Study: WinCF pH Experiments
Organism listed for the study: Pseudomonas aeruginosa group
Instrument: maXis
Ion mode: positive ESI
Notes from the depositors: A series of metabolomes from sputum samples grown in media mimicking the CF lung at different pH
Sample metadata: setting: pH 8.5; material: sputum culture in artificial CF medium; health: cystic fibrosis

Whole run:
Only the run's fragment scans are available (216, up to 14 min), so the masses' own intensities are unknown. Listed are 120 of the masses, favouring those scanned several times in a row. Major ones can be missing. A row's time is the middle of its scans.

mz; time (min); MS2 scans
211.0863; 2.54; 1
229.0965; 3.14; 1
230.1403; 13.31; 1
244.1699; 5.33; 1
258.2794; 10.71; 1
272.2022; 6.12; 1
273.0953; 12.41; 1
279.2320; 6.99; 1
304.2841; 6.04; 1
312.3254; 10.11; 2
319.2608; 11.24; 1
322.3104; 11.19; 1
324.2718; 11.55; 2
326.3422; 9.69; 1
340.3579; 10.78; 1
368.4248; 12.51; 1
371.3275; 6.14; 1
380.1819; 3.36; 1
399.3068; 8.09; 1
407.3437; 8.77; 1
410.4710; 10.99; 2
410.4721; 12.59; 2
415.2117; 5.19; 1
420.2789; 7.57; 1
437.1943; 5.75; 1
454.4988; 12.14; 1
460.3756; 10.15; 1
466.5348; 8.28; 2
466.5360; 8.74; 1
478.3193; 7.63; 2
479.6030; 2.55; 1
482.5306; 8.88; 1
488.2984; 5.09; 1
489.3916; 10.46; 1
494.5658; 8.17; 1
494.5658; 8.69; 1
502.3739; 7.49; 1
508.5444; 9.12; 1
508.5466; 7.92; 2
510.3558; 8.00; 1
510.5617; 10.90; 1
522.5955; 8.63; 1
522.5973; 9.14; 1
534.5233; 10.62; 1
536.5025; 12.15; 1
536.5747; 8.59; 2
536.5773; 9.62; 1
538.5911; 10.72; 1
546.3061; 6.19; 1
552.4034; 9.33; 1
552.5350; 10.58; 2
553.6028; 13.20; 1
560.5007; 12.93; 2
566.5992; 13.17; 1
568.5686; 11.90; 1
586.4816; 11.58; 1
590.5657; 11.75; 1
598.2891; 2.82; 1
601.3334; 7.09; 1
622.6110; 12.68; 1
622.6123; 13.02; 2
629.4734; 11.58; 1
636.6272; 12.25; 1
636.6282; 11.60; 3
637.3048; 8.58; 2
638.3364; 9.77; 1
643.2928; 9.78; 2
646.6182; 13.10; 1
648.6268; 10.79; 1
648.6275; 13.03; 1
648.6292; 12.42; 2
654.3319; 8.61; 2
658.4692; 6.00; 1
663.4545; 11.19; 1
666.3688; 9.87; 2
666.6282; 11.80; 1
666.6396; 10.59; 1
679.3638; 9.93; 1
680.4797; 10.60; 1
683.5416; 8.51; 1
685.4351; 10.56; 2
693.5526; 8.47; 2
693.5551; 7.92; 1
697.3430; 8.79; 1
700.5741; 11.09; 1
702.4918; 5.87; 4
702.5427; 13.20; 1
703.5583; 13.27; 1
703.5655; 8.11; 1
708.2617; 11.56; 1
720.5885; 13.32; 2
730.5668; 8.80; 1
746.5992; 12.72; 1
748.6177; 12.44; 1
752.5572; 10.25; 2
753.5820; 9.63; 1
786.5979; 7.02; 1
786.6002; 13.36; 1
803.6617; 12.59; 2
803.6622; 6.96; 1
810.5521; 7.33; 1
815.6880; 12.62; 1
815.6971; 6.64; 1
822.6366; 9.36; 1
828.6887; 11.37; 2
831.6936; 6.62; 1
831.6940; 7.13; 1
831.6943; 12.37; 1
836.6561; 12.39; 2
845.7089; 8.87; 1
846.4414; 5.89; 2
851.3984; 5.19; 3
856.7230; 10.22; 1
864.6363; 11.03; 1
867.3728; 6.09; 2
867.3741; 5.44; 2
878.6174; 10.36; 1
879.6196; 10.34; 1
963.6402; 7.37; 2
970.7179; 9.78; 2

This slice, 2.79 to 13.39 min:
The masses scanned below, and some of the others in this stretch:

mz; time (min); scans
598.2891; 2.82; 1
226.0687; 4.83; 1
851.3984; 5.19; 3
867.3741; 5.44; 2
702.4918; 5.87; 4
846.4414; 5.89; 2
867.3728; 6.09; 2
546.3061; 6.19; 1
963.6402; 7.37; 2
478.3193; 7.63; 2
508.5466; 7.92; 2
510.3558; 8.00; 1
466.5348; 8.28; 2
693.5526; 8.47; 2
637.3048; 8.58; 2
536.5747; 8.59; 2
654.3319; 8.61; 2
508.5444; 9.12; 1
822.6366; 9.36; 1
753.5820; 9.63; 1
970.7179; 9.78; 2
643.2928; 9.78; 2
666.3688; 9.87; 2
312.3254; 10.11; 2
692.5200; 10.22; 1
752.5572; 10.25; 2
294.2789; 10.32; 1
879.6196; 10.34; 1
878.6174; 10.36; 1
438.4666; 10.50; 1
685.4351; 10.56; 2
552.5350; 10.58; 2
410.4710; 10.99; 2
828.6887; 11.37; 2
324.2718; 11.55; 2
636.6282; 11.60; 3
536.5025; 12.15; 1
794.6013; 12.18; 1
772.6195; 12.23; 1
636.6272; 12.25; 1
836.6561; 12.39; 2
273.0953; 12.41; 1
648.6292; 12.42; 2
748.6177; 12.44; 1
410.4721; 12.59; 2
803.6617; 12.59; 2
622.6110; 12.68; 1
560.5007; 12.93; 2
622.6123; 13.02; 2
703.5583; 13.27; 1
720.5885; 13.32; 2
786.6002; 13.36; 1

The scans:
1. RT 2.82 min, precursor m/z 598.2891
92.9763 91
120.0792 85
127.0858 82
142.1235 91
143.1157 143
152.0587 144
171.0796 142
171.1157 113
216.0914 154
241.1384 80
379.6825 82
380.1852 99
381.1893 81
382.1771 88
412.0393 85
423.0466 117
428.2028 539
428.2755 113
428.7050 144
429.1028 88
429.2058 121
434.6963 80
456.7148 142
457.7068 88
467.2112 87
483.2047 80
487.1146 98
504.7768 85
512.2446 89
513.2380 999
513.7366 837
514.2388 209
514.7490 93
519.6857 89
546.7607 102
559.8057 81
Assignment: Small ions: 142.1235 C8H16NO+.

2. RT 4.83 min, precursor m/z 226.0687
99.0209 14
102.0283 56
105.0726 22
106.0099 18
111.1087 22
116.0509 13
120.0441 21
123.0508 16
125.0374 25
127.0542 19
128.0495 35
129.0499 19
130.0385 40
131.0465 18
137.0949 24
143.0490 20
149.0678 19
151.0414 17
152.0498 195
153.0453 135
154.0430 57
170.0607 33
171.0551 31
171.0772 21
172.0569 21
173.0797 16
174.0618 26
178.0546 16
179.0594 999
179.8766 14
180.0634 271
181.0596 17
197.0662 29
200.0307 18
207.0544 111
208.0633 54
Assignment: Likely phenazine-1-carboxylic acid, O=C(O)c1cccc2nc3ccccc3nc12 or a close isomer (C13H8N2O2, [M+H]+). What was isolated is the M+1 isotope of that ion. Confidence 0.74.

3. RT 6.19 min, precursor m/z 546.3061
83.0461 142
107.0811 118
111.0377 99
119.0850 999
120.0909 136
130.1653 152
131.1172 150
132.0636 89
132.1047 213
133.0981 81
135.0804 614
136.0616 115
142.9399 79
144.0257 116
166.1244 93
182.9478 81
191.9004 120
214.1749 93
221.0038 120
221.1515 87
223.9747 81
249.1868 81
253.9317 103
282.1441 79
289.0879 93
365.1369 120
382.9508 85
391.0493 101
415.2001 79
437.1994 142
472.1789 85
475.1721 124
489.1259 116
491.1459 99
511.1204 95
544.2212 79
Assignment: Best ion formula, uncertain: C30H44NO8+. Much of the strong signal is not assigned to this ion.

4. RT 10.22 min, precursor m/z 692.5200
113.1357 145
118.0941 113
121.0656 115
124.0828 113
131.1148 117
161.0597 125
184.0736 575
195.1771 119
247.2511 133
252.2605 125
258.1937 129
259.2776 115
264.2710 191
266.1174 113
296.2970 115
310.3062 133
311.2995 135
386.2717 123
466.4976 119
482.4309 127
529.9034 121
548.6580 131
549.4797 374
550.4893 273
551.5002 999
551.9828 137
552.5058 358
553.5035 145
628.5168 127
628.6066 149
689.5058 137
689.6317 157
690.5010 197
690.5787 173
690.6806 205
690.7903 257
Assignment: Best ion formula, uncertain: C37H75NO8P+.

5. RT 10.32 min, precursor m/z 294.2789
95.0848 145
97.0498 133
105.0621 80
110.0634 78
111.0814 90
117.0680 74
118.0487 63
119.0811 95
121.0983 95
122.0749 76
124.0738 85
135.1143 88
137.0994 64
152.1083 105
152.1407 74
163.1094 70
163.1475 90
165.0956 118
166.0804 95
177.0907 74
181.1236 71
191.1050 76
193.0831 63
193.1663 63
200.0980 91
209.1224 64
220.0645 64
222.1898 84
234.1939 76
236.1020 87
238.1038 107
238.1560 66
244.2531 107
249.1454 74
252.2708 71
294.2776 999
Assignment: Best ion formula, uncertain: C19H36NO+.

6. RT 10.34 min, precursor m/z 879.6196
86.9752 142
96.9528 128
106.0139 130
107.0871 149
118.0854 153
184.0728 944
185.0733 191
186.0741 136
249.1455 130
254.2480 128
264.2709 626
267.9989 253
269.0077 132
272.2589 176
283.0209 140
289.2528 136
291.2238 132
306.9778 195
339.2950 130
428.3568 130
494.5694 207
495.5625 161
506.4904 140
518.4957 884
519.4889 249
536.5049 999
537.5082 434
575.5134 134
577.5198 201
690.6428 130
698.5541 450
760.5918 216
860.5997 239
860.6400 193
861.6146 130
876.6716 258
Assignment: Small ions: 118.0854 C5H12NO2+.

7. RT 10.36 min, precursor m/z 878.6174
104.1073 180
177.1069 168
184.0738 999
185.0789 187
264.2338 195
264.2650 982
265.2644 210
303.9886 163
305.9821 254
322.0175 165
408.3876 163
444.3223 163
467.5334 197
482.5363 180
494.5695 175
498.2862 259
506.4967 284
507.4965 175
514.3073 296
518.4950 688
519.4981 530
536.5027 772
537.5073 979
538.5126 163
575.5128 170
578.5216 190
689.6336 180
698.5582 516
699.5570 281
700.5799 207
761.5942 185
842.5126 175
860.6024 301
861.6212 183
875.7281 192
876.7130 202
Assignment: Losses from the precursor: H2O to 860.6024. Small ions: 104.1073 C5H14NO+. Commonly read as 104.1073 (choline), though other structures fit.

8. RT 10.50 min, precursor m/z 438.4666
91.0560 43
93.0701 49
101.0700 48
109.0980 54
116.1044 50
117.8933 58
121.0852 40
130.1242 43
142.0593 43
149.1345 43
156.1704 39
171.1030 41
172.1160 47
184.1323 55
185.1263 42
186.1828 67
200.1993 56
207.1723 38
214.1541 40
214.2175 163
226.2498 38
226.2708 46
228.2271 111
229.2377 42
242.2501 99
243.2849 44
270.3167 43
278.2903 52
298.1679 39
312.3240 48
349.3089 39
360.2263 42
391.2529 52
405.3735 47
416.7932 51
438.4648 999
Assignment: Best ion formula, uncertain: C29H60NO+.

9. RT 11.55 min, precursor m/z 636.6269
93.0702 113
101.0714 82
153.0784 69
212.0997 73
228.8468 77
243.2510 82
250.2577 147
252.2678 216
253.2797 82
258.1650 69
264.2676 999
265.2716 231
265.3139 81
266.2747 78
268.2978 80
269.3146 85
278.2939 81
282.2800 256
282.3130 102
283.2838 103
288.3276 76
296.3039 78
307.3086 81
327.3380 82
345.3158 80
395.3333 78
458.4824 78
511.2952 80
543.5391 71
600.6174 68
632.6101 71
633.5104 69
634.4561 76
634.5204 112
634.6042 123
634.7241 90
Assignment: Lipid: Cer 18:1;O2/23:0 (C41H81NO3, [M+H]+). Double-bond positions are not determined.
Peak assignments:
93.0702 C7H9+
252.2678 C17H34N+
264.2676 C18H34N+
268.2978 C18H38N+
282.2800 C18H36NO+
345.3158 C24H41O+

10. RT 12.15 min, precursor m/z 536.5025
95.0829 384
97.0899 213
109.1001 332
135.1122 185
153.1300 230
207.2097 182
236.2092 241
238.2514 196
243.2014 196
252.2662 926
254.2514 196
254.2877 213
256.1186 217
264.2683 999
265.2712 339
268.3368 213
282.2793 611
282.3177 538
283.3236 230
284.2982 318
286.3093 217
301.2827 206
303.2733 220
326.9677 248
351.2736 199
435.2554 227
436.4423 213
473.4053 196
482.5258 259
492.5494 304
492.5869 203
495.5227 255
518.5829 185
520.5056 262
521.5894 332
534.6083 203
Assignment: Fragments are those of a ceramide. Mass fits Cer 18:1;O2/16:1, C34H65NO3, as [M+H]+.
Peak assignments:
109.1001 C8H13+
207.2097 C15H27+
238.2514 C16H32N+
264.2683 C18H34N+
282.2793 C18H36NO+
286.3093 C18H40NO+

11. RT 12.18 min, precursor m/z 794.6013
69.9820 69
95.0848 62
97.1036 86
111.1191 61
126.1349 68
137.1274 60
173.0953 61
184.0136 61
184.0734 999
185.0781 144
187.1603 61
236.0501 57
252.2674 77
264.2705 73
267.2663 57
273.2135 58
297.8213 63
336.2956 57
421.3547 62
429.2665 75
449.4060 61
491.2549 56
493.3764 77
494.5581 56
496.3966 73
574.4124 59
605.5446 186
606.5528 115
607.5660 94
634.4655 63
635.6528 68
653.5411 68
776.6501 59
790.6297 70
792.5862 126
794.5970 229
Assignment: [M+H]+ of PC O-38:5, C46H84NO7P (rule-based lipid annotation).
Peak assignments:
95.0848 C7H11+
173.0953 C12H13O+
184.0734 C5H15NO4P+
252.2674 C17H34N+
267.2663 C18H35O+
607.5660 C39H75O4+
794.5970 precursor

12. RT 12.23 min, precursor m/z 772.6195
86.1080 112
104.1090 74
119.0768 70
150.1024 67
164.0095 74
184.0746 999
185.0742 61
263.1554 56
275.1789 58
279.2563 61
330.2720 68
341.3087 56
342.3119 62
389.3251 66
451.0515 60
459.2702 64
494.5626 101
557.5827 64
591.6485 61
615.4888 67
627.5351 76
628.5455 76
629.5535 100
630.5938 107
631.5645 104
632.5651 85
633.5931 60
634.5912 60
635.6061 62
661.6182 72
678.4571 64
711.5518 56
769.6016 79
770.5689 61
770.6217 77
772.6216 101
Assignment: [M+H]+ of PC O-36:2, C44H86NO7P (rule-based lipid annotation). Only the total of carbons and double bonds is known.
Peak assignments:
164.0095 C4H7NO4P+
275.1789 C21H23+
494.5626 C34H72N+
627.5351 C41H71O4+
628.5455 C37H75NO4P+
629.5535 C41H73O4+
630.5938 C38H81NO3P+
631.5645 C41H75O4+
633.5931 C38H82O4P+
634.5912 C37H81NO4P+
772.6216 precursor

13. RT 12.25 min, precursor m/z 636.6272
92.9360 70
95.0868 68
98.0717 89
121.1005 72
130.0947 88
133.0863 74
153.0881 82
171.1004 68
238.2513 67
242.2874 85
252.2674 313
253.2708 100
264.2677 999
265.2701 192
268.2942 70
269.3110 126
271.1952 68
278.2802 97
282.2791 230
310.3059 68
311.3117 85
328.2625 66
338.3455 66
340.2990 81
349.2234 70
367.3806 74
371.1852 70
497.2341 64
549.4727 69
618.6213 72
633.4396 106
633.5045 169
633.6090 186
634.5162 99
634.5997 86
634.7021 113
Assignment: Fragments are those of a ceramide. Mass fits Cer 18:1;O2/23:0, C41H81NO3, as [M+H]+.
Peak assignments:
121.1005 C9H13+
171.1004 C9H15O3+
238.2513 C16H32N+
252.2674 C17H34N+
264.2677 C18H34N+
282.2791 C18H36NO+
618.6213 C41H80NO2+

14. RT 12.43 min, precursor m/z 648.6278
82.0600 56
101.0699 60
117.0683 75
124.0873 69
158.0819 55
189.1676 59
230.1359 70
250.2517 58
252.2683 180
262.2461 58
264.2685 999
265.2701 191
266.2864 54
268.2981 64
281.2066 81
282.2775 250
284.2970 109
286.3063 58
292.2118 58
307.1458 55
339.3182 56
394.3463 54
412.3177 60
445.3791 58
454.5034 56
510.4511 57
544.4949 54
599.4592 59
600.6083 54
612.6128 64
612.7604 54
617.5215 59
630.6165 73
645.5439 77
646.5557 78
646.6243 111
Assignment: ceramide; Cer 18:1;O2/24:1; C42H81NO3; [M+H]+. Double-bond positions are not determined.
Peak assignments:
158.0819 C7H12NO3+
250.2517 C17H32N+
252.2683 C17H34N+
264.2685 C18H34N+
268.2981 C18H38N+
282.2775 C18H36NO+
600.6083 C41H78NO+
630.6165 C42H80NO2+

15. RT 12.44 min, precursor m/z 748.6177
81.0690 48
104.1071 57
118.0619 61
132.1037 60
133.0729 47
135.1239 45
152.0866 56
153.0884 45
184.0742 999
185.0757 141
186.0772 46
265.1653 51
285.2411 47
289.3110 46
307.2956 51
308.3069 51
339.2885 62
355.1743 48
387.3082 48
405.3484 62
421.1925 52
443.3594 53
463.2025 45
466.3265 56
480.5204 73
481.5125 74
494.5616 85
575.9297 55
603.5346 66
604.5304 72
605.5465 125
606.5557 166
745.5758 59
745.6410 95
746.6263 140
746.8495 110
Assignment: Lipid: PC O-34:0 (C42H86NO7P, [M+H]+).
Peak assignments:
81.0690 C6H9+
104.1071 C5H14NO+
184.0742 C5H15NO4P+
285.2411 C17H33O3+
339.2885 C21H39O3+
466.3265 C23H49NO6P+
603.5346 C39H71O4+
605.5465 C39H73O4+
606.5557 C35H77NO4P+

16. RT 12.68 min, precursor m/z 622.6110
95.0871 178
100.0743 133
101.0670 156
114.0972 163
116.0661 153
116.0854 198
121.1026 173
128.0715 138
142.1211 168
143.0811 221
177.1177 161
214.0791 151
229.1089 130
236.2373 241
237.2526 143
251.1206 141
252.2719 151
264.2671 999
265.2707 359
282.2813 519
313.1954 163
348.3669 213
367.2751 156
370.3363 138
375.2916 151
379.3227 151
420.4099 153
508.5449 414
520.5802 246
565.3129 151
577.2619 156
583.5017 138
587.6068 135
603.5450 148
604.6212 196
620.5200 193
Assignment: Lipid: Cer 18:1;O2/22:0 (C40H79NO3, [M+H]+).
Peak assignments:
128.0715 C6H10NO2+
236.2373 C16H30N+
264.2671 C18H34N+
508.5449 C34H70NO+
520.5802 C36H74N+

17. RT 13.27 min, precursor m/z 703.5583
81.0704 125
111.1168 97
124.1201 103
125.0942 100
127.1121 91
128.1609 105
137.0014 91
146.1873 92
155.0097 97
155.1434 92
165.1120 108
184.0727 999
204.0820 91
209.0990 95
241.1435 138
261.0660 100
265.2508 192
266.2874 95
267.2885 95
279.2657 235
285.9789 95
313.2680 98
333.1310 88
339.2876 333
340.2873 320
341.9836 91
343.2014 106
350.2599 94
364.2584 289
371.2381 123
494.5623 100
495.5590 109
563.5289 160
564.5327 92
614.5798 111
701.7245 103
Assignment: Small ions: 155.1434 C10H19O+, 127.1121 C8H15O+, 111.1168 C8H15+, 81.0704 C6H9+.

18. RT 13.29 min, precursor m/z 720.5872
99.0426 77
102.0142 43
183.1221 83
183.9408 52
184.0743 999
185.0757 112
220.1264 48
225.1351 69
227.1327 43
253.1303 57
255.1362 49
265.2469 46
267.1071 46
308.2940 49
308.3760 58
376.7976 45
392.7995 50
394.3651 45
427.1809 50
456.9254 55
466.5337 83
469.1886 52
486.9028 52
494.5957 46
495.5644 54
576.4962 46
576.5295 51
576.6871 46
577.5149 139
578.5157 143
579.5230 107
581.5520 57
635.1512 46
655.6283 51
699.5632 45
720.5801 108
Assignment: ether phosphatidylcholine; PC O-32:0; C40H82NO7P; [M+H]+.
Peak assignments:
308.2940 C20H38NO+
394.3651 C25H48NO2+
466.5337 C32H68N+
577.5149 C37H69O4+
581.5520 C37H73O4+

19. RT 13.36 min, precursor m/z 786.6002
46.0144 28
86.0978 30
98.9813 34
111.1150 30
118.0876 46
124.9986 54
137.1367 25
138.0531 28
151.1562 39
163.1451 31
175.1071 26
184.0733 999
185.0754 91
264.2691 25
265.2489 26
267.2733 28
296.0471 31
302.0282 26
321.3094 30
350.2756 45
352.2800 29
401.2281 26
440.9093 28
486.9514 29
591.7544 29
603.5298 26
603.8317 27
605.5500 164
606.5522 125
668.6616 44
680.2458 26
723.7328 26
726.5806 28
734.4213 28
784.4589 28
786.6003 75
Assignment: Level 3: PC 36:2 | C44H84NO8P | [M+H]+.
Peak assignments:
124.9986 C2H6O4P+
184.0733 C5H15NO4P+
605.5500 C39H73O4+
786.6003 precursor

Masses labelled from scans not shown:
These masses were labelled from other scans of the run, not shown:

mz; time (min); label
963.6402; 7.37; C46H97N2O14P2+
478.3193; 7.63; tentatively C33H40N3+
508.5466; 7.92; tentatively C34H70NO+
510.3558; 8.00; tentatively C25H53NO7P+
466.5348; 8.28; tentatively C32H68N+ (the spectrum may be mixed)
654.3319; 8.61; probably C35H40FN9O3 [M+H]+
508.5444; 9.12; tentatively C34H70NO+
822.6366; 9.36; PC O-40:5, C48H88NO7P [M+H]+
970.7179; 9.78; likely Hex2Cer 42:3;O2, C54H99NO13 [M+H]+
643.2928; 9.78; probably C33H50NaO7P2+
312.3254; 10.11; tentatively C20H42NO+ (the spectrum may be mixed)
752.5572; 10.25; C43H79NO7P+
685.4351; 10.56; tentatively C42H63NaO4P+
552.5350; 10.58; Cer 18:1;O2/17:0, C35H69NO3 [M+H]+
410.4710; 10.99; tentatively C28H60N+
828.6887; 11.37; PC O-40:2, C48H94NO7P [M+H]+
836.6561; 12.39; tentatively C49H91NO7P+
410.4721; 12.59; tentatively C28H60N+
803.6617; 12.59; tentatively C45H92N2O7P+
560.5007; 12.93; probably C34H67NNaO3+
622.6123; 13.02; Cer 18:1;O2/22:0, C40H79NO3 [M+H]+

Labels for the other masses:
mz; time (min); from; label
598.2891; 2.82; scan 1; unlabelled
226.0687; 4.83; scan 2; perhaps an isotope peak of C13H9N2O2+
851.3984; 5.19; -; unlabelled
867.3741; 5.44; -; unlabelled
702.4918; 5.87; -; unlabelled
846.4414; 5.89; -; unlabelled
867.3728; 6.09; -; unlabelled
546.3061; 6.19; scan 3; tentatively C30H44NO8+ (the spectrum may be mixed)
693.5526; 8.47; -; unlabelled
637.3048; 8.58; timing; probably [M+H-NH3]+ of the molecule that gives 654.3319 (C35H40FN9O3)
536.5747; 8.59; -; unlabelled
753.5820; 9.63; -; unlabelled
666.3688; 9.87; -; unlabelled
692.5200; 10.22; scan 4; tentatively C37H75NO8P+
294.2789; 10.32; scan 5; tentatively C19H36NO+
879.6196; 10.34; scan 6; unlabelled
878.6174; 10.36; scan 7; unlabelled
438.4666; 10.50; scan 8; tentatively C29H60NO+
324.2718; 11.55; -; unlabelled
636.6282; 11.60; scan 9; Cer 18:1;O2/23:0, C41H81NO3 [M+H]+
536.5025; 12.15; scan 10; Cer 18:1;O2/16:1, C34H65NO3 [M+H]+
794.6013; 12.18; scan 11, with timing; PC O-38:5, C46H84NO7P [M+H]+, though it may just be [M+Na]+ of the molecule that gives 772.6195 (PC O-36:2)
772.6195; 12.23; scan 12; PC O-36:2, C44H86NO7P [M+H]+
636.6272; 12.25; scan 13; Cer 18:1;O2/23:0, C41H81NO3 [M+H]+
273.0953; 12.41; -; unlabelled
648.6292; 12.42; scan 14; Cer 18:1;O2/24:1, C42H81NO3 [M+H]+
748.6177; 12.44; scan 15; PC O-34:0, C42H86NO7P [M+H]+
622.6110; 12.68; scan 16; Cer 18:1;O2/22:0, C40H79NO3 [M+H]+
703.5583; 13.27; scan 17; unlabelled
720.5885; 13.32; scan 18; PC O-32:0, C40H82NO7P [M+H]+
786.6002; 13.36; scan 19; PC 36:2, C44H84NO8P [M+H]+

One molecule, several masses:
- At 8.61 min, 2 masses probably come from one molecule, C35H40FN9O3: 654.3319 [M+H]+ and 637.3048 [M+H-NH3]+.